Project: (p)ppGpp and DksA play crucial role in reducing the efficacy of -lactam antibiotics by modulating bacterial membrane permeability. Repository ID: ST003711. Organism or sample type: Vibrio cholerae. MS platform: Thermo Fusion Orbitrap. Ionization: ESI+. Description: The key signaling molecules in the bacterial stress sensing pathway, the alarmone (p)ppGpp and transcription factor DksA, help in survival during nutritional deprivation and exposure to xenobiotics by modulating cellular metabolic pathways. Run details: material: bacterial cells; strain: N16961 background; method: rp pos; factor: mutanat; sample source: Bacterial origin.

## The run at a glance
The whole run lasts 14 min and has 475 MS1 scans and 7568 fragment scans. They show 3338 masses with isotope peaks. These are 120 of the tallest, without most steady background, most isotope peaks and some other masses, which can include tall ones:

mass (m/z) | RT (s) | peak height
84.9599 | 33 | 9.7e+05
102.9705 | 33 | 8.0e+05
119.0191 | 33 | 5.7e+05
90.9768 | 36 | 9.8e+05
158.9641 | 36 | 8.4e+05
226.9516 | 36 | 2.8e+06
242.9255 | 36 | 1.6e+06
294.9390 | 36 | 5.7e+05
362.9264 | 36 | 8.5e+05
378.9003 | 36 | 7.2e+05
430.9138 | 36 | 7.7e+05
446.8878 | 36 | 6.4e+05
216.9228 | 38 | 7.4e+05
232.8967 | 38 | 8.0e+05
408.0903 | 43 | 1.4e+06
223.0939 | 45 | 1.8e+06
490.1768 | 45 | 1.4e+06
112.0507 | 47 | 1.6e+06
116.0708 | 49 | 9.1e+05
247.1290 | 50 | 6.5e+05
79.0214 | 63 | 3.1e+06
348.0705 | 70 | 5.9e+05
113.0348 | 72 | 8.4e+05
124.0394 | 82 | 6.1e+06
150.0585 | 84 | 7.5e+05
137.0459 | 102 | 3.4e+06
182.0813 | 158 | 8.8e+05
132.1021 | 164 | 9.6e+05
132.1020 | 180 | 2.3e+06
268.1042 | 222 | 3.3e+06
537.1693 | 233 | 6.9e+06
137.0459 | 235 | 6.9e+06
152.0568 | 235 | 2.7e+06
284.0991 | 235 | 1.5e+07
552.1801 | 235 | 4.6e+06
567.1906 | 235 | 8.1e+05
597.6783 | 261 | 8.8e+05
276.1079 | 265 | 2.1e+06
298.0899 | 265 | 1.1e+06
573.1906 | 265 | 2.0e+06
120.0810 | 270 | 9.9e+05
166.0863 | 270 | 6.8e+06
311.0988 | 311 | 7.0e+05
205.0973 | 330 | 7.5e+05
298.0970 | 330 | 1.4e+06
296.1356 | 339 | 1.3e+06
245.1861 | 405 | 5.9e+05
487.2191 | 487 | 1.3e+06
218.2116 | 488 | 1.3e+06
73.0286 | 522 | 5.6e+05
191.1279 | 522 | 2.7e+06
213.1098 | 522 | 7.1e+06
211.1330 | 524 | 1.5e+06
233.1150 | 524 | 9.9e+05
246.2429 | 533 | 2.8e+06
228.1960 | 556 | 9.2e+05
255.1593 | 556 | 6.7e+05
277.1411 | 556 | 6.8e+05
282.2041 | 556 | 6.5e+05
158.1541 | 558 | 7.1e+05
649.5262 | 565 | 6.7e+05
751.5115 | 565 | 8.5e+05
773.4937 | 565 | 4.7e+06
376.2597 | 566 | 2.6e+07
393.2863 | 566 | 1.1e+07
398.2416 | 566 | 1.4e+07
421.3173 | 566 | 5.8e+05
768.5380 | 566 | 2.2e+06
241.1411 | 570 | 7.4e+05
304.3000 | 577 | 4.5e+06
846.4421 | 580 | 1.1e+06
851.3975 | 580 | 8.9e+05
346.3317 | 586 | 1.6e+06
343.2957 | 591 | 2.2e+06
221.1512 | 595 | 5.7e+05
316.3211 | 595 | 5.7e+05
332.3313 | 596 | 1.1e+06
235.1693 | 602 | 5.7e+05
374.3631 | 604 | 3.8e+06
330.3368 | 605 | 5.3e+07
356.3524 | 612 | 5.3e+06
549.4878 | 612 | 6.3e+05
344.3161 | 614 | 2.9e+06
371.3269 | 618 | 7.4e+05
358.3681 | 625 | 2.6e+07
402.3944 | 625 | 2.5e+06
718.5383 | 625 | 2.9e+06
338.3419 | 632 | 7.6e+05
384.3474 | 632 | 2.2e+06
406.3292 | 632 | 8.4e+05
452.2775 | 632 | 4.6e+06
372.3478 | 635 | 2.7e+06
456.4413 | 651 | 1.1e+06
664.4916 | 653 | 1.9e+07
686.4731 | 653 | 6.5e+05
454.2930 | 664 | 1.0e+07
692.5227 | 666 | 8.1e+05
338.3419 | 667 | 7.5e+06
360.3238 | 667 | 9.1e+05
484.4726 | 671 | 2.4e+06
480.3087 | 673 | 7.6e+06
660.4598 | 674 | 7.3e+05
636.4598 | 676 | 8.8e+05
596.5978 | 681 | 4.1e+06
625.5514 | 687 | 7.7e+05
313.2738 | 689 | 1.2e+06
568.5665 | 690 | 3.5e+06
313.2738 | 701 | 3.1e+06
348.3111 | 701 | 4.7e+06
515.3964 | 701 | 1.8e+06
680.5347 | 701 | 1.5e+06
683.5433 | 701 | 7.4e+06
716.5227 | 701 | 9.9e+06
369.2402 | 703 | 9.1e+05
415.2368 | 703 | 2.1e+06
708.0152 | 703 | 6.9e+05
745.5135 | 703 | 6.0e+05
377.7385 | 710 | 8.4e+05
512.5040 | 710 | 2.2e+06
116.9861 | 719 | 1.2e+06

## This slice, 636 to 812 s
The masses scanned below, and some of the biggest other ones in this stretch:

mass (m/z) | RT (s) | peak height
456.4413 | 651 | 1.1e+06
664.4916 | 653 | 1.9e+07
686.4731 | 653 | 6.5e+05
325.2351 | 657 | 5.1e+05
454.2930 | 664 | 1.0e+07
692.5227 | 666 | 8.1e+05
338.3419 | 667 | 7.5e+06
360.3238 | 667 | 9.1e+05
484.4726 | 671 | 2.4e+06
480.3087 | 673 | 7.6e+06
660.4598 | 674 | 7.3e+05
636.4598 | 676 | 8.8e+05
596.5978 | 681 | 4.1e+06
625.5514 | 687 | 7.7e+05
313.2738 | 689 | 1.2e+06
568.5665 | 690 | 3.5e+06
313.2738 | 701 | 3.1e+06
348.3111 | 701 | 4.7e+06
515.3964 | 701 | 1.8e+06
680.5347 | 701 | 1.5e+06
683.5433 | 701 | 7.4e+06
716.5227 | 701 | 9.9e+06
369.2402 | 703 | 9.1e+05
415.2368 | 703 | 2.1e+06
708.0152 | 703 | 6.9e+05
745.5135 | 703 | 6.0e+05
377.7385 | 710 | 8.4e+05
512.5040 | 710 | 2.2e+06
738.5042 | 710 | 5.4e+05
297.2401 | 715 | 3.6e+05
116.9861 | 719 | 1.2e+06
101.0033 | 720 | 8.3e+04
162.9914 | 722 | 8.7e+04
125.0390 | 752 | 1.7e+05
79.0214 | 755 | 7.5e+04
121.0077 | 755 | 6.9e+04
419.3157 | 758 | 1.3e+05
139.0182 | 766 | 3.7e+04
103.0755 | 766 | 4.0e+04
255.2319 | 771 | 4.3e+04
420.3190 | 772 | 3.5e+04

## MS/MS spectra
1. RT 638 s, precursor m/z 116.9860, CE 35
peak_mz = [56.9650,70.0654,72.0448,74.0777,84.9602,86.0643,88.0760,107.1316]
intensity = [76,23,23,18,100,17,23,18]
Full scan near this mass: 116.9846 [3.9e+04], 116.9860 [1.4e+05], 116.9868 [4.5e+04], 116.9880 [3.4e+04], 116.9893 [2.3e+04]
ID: Reads as inorganic or metal-containing ion. A better scan would help confirm this. The spectrum may be mixed.

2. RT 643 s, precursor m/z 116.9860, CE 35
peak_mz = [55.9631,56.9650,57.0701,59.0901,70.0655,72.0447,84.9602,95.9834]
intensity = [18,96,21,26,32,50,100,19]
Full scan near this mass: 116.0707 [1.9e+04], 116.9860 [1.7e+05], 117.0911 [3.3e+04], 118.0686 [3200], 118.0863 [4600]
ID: Reads as inorganic or metal-containing ion. A better scan would help confirm this.

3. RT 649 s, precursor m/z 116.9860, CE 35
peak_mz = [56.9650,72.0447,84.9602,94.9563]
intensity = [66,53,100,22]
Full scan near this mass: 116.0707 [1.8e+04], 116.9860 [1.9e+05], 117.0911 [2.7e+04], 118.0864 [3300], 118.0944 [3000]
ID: Reads as inorganic or metal-containing ion. A better scan would help confirm this.

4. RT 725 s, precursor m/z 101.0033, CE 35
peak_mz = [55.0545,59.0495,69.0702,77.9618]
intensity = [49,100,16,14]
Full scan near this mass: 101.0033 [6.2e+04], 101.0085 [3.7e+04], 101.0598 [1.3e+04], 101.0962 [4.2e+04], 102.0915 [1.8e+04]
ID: Ion formula C2H6NaOS+; adduct and structure open. This ion alone may not settle the call. Some main peaks are unassigned, so the spectrum may be mixed. The spectrum may be mixed.

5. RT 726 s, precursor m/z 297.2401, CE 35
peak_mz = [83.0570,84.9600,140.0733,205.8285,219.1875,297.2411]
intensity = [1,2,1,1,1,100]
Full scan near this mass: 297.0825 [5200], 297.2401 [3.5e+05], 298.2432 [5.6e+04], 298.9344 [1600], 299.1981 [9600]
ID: Ion formula C16H34NaO3+; adduct and structure open. This ion alone may not settle the call.

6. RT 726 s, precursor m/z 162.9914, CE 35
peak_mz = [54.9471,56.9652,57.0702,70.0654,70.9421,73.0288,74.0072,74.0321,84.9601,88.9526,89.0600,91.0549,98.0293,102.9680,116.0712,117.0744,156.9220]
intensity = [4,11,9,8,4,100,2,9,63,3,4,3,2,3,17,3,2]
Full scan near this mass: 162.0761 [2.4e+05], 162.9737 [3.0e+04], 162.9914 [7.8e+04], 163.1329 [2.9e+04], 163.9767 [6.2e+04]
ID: Unassigned. The spectrum may be mixed.

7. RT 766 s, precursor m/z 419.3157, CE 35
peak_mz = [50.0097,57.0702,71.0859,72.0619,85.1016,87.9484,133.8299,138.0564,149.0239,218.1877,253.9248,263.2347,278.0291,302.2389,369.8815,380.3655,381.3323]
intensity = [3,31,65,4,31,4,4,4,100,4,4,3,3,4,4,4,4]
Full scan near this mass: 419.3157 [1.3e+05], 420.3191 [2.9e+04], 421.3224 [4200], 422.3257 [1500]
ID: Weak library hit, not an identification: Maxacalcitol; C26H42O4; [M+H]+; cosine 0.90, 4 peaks. Candidate ion formulas, none certain: C26H43O4+, score 0.84. The first would be C26H42O4 as [M+H]+. If C26H43O4+: assigned ions: 149.0239 C8H5O3+, 85.1016 C6H13+, 71.0859 C5H11+, 57.0702 C4H9+.

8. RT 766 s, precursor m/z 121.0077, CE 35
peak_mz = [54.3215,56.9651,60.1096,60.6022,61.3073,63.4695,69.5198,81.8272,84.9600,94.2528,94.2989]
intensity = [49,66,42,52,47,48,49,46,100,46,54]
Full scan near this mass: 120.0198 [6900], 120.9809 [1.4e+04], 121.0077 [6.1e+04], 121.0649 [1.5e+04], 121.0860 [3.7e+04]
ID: Reads as inorganic or metal-containing ion. A better scan would help confirm this. The spectrum may be mixed.

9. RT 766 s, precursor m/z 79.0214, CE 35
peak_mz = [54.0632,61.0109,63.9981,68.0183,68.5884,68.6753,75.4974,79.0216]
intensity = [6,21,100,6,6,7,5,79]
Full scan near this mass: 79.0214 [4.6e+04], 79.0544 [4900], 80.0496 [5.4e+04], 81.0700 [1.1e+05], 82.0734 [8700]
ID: [M+H]+ of C2H6OS; probably Dimethyl sulfoxide, C[S+](C)[O-] or a near isomer. Likely class: Sulfoxides.
Peaks:
  79.0216 C2H7OS+ precursor
  61.0109 C2H5S+ (H2O lost)
Ranked candidates for C2H6OS [M+H]+:
  Dimethyl sulfoxide, C[S+](C)[O-] (0.44)
  2-Mercaptoethanol, OCCS (0.04)
  not listed (0.52)

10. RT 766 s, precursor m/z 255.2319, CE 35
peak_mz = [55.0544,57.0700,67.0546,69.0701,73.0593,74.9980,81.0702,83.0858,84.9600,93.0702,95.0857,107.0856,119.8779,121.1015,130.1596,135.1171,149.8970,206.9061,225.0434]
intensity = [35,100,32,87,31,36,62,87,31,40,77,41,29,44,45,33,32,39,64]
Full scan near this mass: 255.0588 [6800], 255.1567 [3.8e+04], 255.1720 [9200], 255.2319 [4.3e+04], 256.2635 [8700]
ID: A weak lead: FA 16:1, C16H30O2, [M+H]+. The spectrum may be mixed.
Peaks:
  135.1171 C10H15+
  121.1015 C9H13+
  107.0856 C8H11+
  95.0857 C7H11+ (C9H20O2 lost)
  93.0702 C7H9+
  83.0858 C6H11+ (C10H20O2 lost)
  81.0702 C6H9+ (C10H22O2 lost)
  69.0701 C5H9+ (C11H22O2 lost)
  67.0546 C5H7+ (C11H24O2 lost)
  57.0700 C4H9+ (C12H22O2 lost)
  55.0544 C4H7+

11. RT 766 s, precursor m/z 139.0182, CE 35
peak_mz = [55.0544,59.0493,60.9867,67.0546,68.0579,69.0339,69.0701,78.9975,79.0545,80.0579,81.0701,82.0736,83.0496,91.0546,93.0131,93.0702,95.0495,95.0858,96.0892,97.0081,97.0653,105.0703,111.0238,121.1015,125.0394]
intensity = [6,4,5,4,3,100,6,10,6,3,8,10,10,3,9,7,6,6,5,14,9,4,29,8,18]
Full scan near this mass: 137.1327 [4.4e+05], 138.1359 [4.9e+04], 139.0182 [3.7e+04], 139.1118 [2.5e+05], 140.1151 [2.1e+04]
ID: Unknown. The spectrum may be mixed.

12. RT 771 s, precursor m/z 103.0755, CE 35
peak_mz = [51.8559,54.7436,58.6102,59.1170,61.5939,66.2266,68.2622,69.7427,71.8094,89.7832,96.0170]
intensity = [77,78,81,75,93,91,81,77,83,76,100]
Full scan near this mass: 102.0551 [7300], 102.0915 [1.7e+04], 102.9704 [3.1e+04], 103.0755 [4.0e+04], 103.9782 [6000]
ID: Tentative composition C5H11O2+. A better scan would help confirm this. Some main peaks are unassigned, so the spectrum may be mixed.

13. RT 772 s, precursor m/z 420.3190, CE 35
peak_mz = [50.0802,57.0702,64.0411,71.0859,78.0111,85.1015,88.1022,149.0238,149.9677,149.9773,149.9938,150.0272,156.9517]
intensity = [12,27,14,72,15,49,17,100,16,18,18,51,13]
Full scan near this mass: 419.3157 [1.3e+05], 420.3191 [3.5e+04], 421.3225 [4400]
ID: Tentatively Diisononyl phthalate, CC(C)CCCCCCOC(=O)c1ccccc1C(=O)OCCCCCCC(C)C or a related isomer (C26H42O4, [M+H]+). Likely class: Benzene and substituted derivatives. The selected precursor is its M+1 isotope peak.

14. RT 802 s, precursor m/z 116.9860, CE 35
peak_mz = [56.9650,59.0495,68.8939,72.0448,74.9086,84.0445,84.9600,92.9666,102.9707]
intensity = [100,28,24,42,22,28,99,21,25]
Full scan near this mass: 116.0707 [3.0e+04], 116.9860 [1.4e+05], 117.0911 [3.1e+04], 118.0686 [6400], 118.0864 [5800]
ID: Reads as inorganic or metal-containing ion.

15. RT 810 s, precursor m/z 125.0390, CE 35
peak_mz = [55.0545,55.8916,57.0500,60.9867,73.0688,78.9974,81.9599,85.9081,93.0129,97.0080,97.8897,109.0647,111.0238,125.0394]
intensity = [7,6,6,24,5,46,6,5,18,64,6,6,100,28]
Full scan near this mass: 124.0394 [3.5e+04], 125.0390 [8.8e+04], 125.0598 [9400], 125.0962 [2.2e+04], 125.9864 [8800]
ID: Reads as aluminium adduct ion (AlC2H10O4+).

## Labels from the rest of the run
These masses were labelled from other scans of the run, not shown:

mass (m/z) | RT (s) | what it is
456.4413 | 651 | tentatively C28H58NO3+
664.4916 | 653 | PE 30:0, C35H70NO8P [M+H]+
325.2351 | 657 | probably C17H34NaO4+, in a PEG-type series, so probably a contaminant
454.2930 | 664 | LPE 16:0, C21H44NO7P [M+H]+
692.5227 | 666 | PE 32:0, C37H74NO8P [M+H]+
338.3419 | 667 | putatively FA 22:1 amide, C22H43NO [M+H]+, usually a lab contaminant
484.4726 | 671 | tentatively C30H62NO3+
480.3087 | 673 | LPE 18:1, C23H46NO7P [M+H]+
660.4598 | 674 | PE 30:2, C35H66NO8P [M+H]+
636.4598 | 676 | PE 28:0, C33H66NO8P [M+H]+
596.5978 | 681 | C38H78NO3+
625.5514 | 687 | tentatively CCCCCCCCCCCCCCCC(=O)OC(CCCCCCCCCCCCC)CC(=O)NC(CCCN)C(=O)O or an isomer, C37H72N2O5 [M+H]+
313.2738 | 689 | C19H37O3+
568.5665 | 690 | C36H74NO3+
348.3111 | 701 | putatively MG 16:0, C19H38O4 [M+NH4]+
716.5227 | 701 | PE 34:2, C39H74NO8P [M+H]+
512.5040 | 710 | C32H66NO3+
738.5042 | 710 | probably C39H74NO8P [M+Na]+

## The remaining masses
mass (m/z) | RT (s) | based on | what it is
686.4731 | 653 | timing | probably [M+Na]+ of the molecule that gives 664.4916 (PE 30:0)
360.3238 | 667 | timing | probably [M+Na]+ of the molecule that gives 338.3419 (putatively FA 22:1 amide), usually a lab contaminant
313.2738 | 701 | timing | probably [M+H-H2O]+ of the molecule that gives 348.3111 (putatively MG 16:0)
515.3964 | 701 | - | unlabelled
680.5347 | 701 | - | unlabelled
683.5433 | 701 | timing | probably [2M+Na]+ of the molecule that gives 348.3111 (putatively MG 16:0)
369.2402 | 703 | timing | probably [M+K]+ of the molecule that gives 348.3111 (putatively MG 16:0)
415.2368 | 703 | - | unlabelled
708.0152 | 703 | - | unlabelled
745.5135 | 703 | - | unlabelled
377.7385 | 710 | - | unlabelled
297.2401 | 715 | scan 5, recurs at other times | probably C16H34NaO3+ (perhaps background, or a peak's tail)
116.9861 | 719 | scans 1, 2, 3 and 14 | probably an inorganic or metal-containing ion
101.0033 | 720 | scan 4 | probably C2H6NaOS+ (the spectrum may be mixed)
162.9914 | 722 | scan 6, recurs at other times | unlabelled (perhaps background, or a peak's tail)
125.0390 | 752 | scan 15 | probably an aluminium adduct ion
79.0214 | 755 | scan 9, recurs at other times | likely Dimethyl sulfoxide or an isomer, C2H6OS [M+H]+, usually a lab contaminant (perhaps background, or a peak's tail)
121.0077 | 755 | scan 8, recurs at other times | probably an inorganic or metal-containing ion (perhaps background, or a peak's tail)
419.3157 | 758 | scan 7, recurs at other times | unlabelled (perhaps background, or a peak's tail)
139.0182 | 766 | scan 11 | unlabelled
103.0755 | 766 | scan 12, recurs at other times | tentatively C5H11O2+ (the spectrum may be mixed) (perhaps background, or a peak's tail)
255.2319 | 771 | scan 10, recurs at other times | tentatively FA 16:1, C16H30O2 [M+H]+ (the spectrum may be mixed) (perhaps background, or a peak's tail)
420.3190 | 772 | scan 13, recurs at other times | perhaps an isotope peak of C26H43O4+ (perhaps background, or a peak's tail)

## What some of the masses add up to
- At 653 s, 2 masses probably come from one molecule, PE 30:0 (C35H70NO8P): 664.4916 [M+H]+ and 686.4731 [M+Na]+.
- At 667 s, 2 masses probably come from one molecule, putatively FA 22:1 amide (C22H43NO), usually a lab contaminant: 338.3419 [M+H]+ and 360.3238 [M+Na]+.
- At 701 s, 4 masses probably come from one molecule, putatively MG 16:0 (C19H38O4): 348.3111 [M+NH4]+, 369.2402 [M+K]+, 313.2738 [M+H-H2O]+ and 683.5433 [2M+Na]+.